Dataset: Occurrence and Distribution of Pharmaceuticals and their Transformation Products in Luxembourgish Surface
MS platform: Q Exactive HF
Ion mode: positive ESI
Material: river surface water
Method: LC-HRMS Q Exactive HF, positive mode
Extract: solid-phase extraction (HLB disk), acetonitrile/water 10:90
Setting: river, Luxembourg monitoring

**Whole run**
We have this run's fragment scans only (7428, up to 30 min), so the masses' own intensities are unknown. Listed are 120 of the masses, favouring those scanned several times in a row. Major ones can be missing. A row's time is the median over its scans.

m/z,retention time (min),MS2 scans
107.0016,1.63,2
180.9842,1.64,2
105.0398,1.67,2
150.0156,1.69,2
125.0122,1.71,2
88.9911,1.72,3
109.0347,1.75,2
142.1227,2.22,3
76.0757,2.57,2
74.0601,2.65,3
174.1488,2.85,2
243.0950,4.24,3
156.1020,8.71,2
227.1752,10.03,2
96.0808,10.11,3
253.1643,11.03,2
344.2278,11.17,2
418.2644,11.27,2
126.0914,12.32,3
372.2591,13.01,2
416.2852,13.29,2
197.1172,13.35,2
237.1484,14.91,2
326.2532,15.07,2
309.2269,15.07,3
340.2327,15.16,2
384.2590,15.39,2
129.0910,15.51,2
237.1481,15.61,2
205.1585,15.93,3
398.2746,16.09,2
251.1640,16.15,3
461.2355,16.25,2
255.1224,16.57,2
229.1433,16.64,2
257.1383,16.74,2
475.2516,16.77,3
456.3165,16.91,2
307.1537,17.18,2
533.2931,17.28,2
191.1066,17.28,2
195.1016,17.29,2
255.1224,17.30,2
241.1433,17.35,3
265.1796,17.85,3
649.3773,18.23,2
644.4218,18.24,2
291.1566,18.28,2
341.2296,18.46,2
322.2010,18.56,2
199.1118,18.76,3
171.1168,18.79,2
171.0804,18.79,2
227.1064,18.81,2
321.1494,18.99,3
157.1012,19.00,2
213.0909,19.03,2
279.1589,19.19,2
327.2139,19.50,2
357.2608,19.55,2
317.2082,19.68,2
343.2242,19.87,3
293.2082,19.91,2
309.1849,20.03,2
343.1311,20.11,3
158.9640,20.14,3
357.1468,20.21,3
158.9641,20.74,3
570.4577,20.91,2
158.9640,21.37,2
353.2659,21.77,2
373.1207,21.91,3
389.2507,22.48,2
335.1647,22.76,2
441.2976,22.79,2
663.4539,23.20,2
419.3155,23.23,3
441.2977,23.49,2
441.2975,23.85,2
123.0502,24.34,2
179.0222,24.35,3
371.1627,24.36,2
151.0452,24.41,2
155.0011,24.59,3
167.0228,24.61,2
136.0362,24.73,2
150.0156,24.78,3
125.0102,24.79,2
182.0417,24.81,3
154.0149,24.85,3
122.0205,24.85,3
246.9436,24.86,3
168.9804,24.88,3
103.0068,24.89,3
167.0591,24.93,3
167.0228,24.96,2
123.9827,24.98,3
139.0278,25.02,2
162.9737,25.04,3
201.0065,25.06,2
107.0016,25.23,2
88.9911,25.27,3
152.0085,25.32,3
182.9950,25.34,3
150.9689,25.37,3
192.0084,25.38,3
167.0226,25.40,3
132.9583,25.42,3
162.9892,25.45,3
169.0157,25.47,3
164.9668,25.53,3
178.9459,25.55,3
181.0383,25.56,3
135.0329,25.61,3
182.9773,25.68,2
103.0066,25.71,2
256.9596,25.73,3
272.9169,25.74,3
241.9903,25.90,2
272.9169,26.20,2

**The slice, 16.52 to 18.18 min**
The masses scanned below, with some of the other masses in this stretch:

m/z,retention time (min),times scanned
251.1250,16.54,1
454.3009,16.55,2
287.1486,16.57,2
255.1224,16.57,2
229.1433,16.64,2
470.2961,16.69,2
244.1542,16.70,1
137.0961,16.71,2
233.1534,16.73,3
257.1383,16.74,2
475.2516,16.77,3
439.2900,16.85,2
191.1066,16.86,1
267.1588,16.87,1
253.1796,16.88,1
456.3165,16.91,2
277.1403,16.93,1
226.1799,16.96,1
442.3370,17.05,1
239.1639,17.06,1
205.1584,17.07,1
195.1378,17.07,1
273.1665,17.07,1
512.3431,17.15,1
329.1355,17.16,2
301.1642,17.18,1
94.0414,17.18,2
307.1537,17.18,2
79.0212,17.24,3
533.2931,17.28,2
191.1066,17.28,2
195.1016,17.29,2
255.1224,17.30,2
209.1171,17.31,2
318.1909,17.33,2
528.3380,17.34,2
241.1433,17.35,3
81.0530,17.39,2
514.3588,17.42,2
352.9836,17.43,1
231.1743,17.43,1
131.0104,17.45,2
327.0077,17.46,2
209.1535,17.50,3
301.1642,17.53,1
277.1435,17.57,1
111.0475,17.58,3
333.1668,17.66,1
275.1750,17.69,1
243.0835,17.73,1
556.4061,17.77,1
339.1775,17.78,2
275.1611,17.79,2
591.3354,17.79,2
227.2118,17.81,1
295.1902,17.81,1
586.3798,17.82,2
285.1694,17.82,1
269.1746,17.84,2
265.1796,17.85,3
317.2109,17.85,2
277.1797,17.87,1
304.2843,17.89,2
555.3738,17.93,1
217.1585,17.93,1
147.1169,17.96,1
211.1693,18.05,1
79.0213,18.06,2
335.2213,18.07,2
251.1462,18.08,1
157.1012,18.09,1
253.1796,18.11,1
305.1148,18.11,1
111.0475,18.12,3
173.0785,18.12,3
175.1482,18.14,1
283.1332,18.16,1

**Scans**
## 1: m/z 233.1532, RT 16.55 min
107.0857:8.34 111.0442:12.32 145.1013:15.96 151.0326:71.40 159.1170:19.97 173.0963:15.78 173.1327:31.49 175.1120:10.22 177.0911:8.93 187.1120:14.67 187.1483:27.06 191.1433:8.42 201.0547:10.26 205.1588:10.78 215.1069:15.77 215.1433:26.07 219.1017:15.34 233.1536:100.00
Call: Ion formula C15H21O2+; adduct and structure open. (p = 1.00).
Peak assignments:
233.1536 C15H21O2+ (precursor)
215.1433 C15H19O+ (H2O lost)
205.1588 C14H21O+ (CO lost)
191.1433 C13H19O+ (C2H2O lost)
187.1483 C14H19+ (CH2O2 lost)
187.1120 C13H15O+ (C2H6O lost)
177.0911 C11H13O2+ (C4H8 lost)
175.1120 C12H15O+ (C3H6O lost)
173.1327 C13H17+ (C2H4O2 lost)
173.0963 C12H13O+ (C3H8O lost)
159.1170 C12H15+ (C3H6O2 lost)
145.1013 C11H13+ (C4H8O2 lost)
111.0442 C6H7O2+
107.0857 C8H11+

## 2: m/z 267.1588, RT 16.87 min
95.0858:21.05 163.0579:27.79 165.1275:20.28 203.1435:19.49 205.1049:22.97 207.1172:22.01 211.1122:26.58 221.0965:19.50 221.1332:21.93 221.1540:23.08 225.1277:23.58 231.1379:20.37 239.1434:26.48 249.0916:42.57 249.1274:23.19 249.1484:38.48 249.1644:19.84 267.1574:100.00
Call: Ion formula C15H23O4+; adduct and structure open.

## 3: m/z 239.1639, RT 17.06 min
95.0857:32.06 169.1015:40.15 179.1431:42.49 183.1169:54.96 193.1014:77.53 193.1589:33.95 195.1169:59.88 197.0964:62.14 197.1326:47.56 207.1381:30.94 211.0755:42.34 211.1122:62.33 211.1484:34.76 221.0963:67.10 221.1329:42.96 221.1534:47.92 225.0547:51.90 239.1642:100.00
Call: Ion formula C14H23O3+; adduct and structure open. This scan alone may not settle the call.

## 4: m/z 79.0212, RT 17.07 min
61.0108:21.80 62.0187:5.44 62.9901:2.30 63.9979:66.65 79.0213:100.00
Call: C2H6OS, seen as [M+H]+; assigned to Dimethyl sulfoxide, C[S+](C)[O-]. (p = 0.90).
Peak assignments:
79.0213 C2H7OS+ (precursor)
61.0108 C2H5S+ (H2O lost)
Chance of each structure for C2H6OS [M+H]+:
Dimethyl sulfoxide, C[S+](C)[O-] 0.90
other 0.10

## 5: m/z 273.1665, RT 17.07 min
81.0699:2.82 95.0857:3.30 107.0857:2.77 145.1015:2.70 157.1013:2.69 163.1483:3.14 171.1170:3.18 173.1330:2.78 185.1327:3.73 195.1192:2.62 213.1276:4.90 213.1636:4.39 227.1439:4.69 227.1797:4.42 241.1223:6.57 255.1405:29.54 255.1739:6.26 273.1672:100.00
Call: Low-mass fragments fit 173.1330 C13H17+, 171.1170 C13H15+, 163.1483 C12H19+, 157.1013 C12H13+, 145.1015 C11H13+, 107.0857 C8H11+, 95.0857 C7H11+, 81.0699 C6H9+. Formula: undetermined. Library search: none.

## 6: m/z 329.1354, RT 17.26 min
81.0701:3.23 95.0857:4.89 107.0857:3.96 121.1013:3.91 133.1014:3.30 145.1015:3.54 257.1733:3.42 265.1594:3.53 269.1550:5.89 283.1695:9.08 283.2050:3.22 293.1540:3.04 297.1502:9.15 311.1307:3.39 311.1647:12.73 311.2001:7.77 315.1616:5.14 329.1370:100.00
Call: Best ion formula, uncertain: C17H22NaO5+. This ion alone may not settle the call.

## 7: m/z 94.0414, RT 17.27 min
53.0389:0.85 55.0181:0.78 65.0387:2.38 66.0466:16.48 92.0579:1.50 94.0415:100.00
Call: Losses from the precursor: CO to 66.0466. Low-mass fragments fit 65.0387 C5H5+, 53.0389 C4H5+. Formula: undetermined. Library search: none.

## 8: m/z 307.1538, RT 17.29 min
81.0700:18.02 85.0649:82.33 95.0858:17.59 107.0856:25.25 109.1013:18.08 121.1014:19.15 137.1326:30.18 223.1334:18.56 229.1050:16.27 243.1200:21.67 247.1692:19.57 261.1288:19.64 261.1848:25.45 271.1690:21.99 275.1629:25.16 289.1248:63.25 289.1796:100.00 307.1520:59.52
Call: Best ion formula, uncertain: C17H23O5+. This scan alone may not settle the call. (p = 0.84).
Peak assignments:
307.1520 C17H23O5+ (precursor)
223.1334 C13H19O3+ (C4H4O2 lost)
137.1326 C10H17+
121.1014 C9H13+
109.1013 C8H13+
107.0856 C8H11+
95.0858 C7H11+
85.0649 C5H9O+
81.0700 C6H9+

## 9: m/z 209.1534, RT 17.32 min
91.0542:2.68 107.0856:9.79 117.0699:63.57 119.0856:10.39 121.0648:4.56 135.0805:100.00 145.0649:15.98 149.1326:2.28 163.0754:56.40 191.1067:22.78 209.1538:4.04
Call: Ion formula C13H21O2+; adduct and structure open. Much of the strong signal is not assigned to this ion.

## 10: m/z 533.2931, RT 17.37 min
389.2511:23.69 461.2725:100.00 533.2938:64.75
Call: Best ion formula, uncertain: C24H46NaO11+. (p = 0.67).
Peak assignments:
533.2938 C24H46NaO11+ (precursor)
461.2725 C21H42NaO9+ (C3H4O2 lost)
389.2511 C18H38NaO7+

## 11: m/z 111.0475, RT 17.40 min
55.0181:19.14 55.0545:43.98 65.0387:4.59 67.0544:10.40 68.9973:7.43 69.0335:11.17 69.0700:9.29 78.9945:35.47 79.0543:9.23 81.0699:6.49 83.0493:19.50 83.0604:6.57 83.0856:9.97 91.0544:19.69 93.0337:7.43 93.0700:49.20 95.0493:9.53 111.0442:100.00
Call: Formula: undetermined. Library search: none.

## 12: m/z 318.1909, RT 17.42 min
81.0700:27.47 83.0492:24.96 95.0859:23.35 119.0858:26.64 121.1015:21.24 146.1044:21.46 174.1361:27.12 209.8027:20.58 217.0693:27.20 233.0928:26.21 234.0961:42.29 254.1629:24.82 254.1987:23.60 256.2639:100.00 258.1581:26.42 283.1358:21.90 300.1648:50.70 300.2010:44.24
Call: Low-mass fragments fit 121.1015 C9H13+, 119.0858 C9H11+, 95.0859 C7H11+, 83.0492 C5H7O+, 81.0700 C6H9+. Formula: undetermined. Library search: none.

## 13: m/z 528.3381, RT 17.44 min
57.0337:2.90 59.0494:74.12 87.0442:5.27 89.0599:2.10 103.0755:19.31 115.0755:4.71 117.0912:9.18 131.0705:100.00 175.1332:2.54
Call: C24H50NO11+; most likely C24H46O11 as [M+NH4]+. No structure assigned. (p = 0.88).
Peak assignments:
131.0705 C6H11O3+
117.0912 C6H13O2+
115.0755 C6H11O2+
103.0755 C5H11O2+
87.0442 C4H7O2+
59.0494 C3H7O+

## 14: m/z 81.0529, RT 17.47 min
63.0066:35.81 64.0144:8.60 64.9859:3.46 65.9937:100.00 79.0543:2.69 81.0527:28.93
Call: Best ion formula, uncertain: C5H6N+. What was isolated is the M+1 isotope of that ion.

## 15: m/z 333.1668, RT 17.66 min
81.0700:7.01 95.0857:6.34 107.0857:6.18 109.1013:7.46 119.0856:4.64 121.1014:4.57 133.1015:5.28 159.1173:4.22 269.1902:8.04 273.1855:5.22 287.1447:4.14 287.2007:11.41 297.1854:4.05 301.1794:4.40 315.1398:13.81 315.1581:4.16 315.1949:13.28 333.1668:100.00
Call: Best ion formula, uncertain: C17H26NaO5+. This scan alone may not settle the call. (p = 0.74).
Peak assignments:
333.1668 C17H26NaO5+ (precursor)
315.1581 C17H24NaO4+ (H2O lost)
159.1173 C12H15+
133.1015 C10H13+
121.1014 C9H13+
119.0856 C9H11+
109.1013 C8H13+
107.0857 C8H11+
95.0857 C7H11+
81.0700 C6H9+

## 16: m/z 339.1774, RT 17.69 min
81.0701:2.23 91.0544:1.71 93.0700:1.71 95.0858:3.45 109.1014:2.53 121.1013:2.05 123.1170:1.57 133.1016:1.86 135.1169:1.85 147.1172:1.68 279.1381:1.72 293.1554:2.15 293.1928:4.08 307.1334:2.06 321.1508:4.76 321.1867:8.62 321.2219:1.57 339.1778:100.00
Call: Low-mass fragments fit 147.1172 C11H15+, 135.1169 C10H15+, 133.1016 C10H13+, 123.1170 C9H15+, 121.1013 C9H13+, 109.1014 C8H13+, 95.0858 C7H11+, 93.0700 C7H9+, 91.0544 C7H7+, 81.0701 C6H9+. Often a marker: 91.0544 (benzyl or tropylium); isomers are possible. Formula: undetermined. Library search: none.

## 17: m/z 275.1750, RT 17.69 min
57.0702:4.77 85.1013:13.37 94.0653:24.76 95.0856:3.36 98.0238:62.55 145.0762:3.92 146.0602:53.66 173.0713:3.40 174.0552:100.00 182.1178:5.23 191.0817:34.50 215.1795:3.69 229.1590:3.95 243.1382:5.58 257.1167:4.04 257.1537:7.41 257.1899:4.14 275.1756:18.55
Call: C16H23N2O2+; most likely C16H22N2O2 as [M+H]+. No structure assigned. (p = 0.77).
Peak assignments:
275.1756 C16H23N2O2+ (precursor)
191.0817 C10H11N2O2+ (C6H12 lost)
182.1178 C10H16NO2+ (C6H7N lost)
174.0552 C10H8NO2+
146.0602 C9H8NO+
98.0238 C4H4NO2+
94.0653 C6H8N+
85.1013 C6H13+
57.0702 C4H9+

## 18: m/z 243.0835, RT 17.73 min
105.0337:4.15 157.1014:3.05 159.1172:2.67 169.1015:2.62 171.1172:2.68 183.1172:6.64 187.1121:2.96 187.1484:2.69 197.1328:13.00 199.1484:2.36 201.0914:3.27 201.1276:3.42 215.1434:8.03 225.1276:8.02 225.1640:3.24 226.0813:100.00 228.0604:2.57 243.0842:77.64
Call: C15H15OS+; most likely C15H14OS as [M+H]+. No structure assigned. (p = 0.86).
Peak assignments:
243.0842 C15H15OS+ (precursor)
226.0813 C15H14S+•
183.1172 C14H15+ (COS lost)
105.0337 C7H5O+
Chance of each structure for C15H14OS [M+H]+:
9,9-dimethylthioxanthene 10-oxide, CC1(C)c2ccccc2S(=O)c2ccccc21 0.10
2,7-dimethyl-9H-thioxanthene 10-oxide, Cc1ccc2c(c1)Cc1cc(C)ccc1S2=O 0.07
2-ethyl-8-methyldibenzothiophene 5-oxide, CCc1ccc2c(c1)-c1cc(C)ccc1S2=O 0.04
1,2-dimethyl-9H-thioxanthene 10-oxide, Cc1ccc2c(c1C)Cc1ccccc1S2=O 0.04
other 0.75

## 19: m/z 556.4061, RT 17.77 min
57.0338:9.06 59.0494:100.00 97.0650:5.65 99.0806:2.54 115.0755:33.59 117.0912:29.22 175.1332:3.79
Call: C27H58NO10+; most likely C27H54O10 as [M+NH4]+. No structure assigned. (p = 0.95).
Peak assignments:
117.0912 C6H13O2+
115.0755 C6H11O2+
97.0650 C6H9O+
59.0494 C3H7O+
57.0338 C3H5O+
Chance of each structure for C27H54O10 [M+NH4]+:
CC(O)COC(C)COC(C)COC(C)COC(C)COC(C)COC(C)COC(C)COCC1CO1 (in silico) 0.11
CC(CO)OCC(C)OCC(C)OCC(C)OCC(C)OCC(C)OCC(C)OCC(C)OCC1CO1 (in silico) 0.03
other 0.86

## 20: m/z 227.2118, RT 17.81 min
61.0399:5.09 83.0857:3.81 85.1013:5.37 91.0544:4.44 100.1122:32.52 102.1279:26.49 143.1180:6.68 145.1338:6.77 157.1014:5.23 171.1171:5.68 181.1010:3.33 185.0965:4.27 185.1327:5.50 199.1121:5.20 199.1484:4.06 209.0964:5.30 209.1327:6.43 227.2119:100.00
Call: C13H27N2O+; most likely C13H26N2O as [M+H]+. No structure assigned. (p = 0.94).
Peak assignments:
227.2119 C13H27N2O+ (precursor)
145.1338 C7H17N2O+ (C6H10 lost)
143.1180 C7H15N2O+ (C6H12 lost)
102.1279 C6H16N+
100.1122 C6H14N+
91.0544 C7H7+
85.1013 C6H13+
83.0857 C6H11+
Chance of each structure for C13H26N2O [M+H]+:
1-cyclohexyl-3-(3-methylpentan-2-yl)urea, CCC(C)C(C)NC(=O)NC1CCCCC1 0.08
1-cyclohexyl-3-(3,3-dimethylbutan-2-yl)urea, CC(NC(=O)NC1CCCCC1)C(C)(C)C 0.06
other 0.86

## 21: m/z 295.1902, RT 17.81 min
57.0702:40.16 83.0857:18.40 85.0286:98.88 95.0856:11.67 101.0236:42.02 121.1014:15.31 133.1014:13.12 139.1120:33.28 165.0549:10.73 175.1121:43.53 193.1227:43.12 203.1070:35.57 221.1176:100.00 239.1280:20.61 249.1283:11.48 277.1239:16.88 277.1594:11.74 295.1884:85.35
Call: Level 3: C17H26O4 | [M+H]+ | 6-Gingerol or isomer | c1cc(O)c(OC)cc1CCC(=O)CC(O)CCCCC.
Peak assignments:
295.1884 C17H27O4+ (precursor)
239.1280 C13H19O4+ (C4H8 lost)
221.1176 C13H17O3+ (C4H10O lost)
193.1227 C12H17O2+
175.1121 C12H15O+
165.0549 C9H9O3+
139.1120 C9H15O+
121.1014 C9H13+
101.0236 C4H5O3+
85.0286 C4H5O2+

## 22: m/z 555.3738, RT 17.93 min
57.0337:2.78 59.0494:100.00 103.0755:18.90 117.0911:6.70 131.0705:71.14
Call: Ion formula C27H55O11+; adduct and structure open. (p = 0.96).
Peak assignments:
131.0705 C6H11O3+
117.0911 C6H13O2+
103.0755 C5H11O2+
59.0494 C3H7O+

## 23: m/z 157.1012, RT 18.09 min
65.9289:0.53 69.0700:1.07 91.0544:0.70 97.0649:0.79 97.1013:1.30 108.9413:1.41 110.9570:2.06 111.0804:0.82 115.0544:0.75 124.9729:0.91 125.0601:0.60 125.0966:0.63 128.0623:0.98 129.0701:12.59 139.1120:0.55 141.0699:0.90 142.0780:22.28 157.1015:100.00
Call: Ion formula C12H13+; adduct and structure open. (p = 1.00).
Peak assignments:
157.1015 C12H13+ (precursor)
142.0780 C11H10+•
141.0699 C11H9+ (CH4 lost)
129.0701 C10H9+ (C2H4 lost)
69.0700 C5H9+ (C7H4 lost)

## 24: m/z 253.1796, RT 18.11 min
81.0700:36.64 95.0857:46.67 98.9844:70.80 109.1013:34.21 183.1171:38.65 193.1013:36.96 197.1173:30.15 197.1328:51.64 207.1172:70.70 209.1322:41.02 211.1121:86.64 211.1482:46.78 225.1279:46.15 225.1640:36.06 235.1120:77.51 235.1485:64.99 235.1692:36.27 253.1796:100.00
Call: Best ion formula, uncertain: C15H25O3+.

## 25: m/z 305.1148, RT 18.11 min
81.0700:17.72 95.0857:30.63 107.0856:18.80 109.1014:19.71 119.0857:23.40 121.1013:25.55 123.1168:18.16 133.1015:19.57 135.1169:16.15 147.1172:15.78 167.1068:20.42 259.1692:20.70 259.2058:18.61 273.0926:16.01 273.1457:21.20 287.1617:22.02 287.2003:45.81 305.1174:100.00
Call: Best ion formula, uncertain: C18H18NaO3+. This ion alone may not settle the call.

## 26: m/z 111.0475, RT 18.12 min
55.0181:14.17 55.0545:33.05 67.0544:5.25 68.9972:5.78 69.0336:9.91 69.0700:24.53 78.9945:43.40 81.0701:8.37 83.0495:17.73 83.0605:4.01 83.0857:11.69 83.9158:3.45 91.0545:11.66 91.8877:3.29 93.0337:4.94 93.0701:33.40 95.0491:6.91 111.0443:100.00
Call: Formula: undetermined. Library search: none.

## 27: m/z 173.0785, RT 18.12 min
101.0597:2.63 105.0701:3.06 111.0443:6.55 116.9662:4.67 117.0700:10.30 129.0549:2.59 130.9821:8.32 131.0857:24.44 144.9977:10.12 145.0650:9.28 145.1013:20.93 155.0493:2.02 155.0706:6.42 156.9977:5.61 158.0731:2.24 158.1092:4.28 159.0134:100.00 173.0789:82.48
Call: Best ion formula, uncertain: C6H14NaO4+. This ion alone may not settle the call.

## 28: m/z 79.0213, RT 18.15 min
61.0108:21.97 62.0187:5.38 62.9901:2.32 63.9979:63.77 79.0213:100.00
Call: C2H6OS, seen as [M+H]+; assigned to Dimethyl sulfoxide, C[S+](C)[O-]. (p = 0.90).
Peak assignments:
79.0213 C2H7OS+ (precursor)
61.0108 C2H5S+ (H2O lost)
Chance of each structure for C2H6OS [M+H]+:
Dimethyl sulfoxide, C[S+](C)[O-] 0.90
other 0.10

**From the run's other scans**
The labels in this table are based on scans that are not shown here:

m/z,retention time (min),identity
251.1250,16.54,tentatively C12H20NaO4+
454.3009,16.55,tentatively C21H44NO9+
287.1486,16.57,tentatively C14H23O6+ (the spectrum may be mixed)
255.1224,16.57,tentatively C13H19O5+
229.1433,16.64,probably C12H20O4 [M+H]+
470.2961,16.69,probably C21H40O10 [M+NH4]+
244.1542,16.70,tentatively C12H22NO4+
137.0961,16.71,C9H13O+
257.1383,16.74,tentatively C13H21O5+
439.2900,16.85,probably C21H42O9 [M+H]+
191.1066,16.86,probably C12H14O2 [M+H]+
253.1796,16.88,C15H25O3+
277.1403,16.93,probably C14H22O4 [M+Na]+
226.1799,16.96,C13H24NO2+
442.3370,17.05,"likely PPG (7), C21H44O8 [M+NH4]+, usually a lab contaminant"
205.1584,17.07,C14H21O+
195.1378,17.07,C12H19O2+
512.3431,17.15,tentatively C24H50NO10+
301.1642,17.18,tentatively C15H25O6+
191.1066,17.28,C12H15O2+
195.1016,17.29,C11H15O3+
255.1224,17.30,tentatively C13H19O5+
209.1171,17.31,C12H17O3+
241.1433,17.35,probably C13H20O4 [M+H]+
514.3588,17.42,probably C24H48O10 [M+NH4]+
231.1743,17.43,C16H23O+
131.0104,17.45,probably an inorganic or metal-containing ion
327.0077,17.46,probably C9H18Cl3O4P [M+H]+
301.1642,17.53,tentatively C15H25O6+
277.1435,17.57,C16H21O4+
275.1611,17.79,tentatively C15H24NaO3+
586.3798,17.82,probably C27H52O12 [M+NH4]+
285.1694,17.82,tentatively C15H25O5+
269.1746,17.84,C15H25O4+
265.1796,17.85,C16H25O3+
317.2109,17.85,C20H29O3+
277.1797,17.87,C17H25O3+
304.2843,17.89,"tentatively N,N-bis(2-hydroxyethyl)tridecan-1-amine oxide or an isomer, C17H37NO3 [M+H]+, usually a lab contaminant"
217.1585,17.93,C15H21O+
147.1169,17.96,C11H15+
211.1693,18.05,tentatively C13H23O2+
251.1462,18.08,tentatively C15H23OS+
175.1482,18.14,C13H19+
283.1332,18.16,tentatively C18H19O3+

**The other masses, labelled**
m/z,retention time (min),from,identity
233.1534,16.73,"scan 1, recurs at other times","C15H21O2+ (perhaps background, or a peak's tail)"
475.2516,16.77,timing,probably [M+Na]+ of the molecule that gives 470.2961 (C21H40O10)
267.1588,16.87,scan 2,probably C15H23O4+
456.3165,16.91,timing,probably [M+NH4]+ of the molecule that gives 439.2900 (C21H42O9)
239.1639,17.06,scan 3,probably C14H23O3+
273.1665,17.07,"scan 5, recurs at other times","unassigned (perhaps background, or a peak's tail)"
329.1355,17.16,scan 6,tentatively C17H22NaO5+
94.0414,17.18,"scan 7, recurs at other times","unassigned (perhaps background, or a peak's tail)"
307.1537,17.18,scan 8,tentatively C17H23O5+
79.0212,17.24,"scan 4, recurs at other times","Dimethyl sulfoxide, C2H6OS [M+H]+, usually a lab contaminant (perhaps background, or a peak's tail)"
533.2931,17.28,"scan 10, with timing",probably [M+Na]+ of the molecule that gives 528.3380 (C24H46O11)
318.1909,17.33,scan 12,unassigned
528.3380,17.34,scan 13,probably C24H46O11 [M+NH4]+
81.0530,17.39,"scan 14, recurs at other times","perhaps an isotope peak of C5H6N+ (perhaps background, or a peak's tail)"
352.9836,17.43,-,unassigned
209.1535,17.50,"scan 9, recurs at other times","probably C13H21O2+ (the spectrum may be mixed) (perhaps background, or a peak's tail)"
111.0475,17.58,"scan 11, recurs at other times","unassigned (perhaps background, or a peak's tail)"
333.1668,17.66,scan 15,tentatively C17H26NaO5+
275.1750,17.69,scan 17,probably C16H22N2O2 [M+H]+
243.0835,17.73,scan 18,probably C15H14OS [M+H]+
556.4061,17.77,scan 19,probably C27H54O10 [M+NH4]+
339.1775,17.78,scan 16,unassigned
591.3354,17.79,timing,probably [M+Na]+ of the molecule that gives 586.3798 (C27H52O12)
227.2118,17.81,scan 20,probably C13H26N2O [M+H]+
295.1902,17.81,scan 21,"tentatively 6-Gingerol or an isomer, C17H26O4 [M+H]+"
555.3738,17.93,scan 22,C27H55O11+
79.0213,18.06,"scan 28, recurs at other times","Dimethyl sulfoxide, C2H6OS [M+H]+, usually a lab contaminant (perhaps background, or a peak's tail)"
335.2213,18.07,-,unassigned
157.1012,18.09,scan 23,"C12H13+, in a PEG-type series, so probably a contaminant"
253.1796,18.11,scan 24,tentatively C15H25O3+
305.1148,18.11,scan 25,tentatively C18H18NaO3+
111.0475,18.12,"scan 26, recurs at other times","unassigned (perhaps background, or a peak's tail)"
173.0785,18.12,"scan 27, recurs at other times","tentatively C6H14NaO4+ (perhaps background, or a peak's tail)"

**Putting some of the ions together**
- At 16.69 min, 2 masses probably come from one molecule, C21H40O10: 470.2961 [M+NH4]+ and 475.2516 [M+Na]+.
- At 16.85 min, 2 masses probably come from one molecule, C21H42O9: 439.2900 [M+H]+ and 456.3165 [M+NH4]+.
- At 17.34 min, 2 masses probably come from one molecule, C24H46O11: 528.3380 [M+NH4]+ and 533.2931 [M+Na]+.
- At 17.82 min, 2 masses probably come from one molecule, C27H52O12: 586.3798 [M+NH4]+ and 591.3354 [M+Na]+.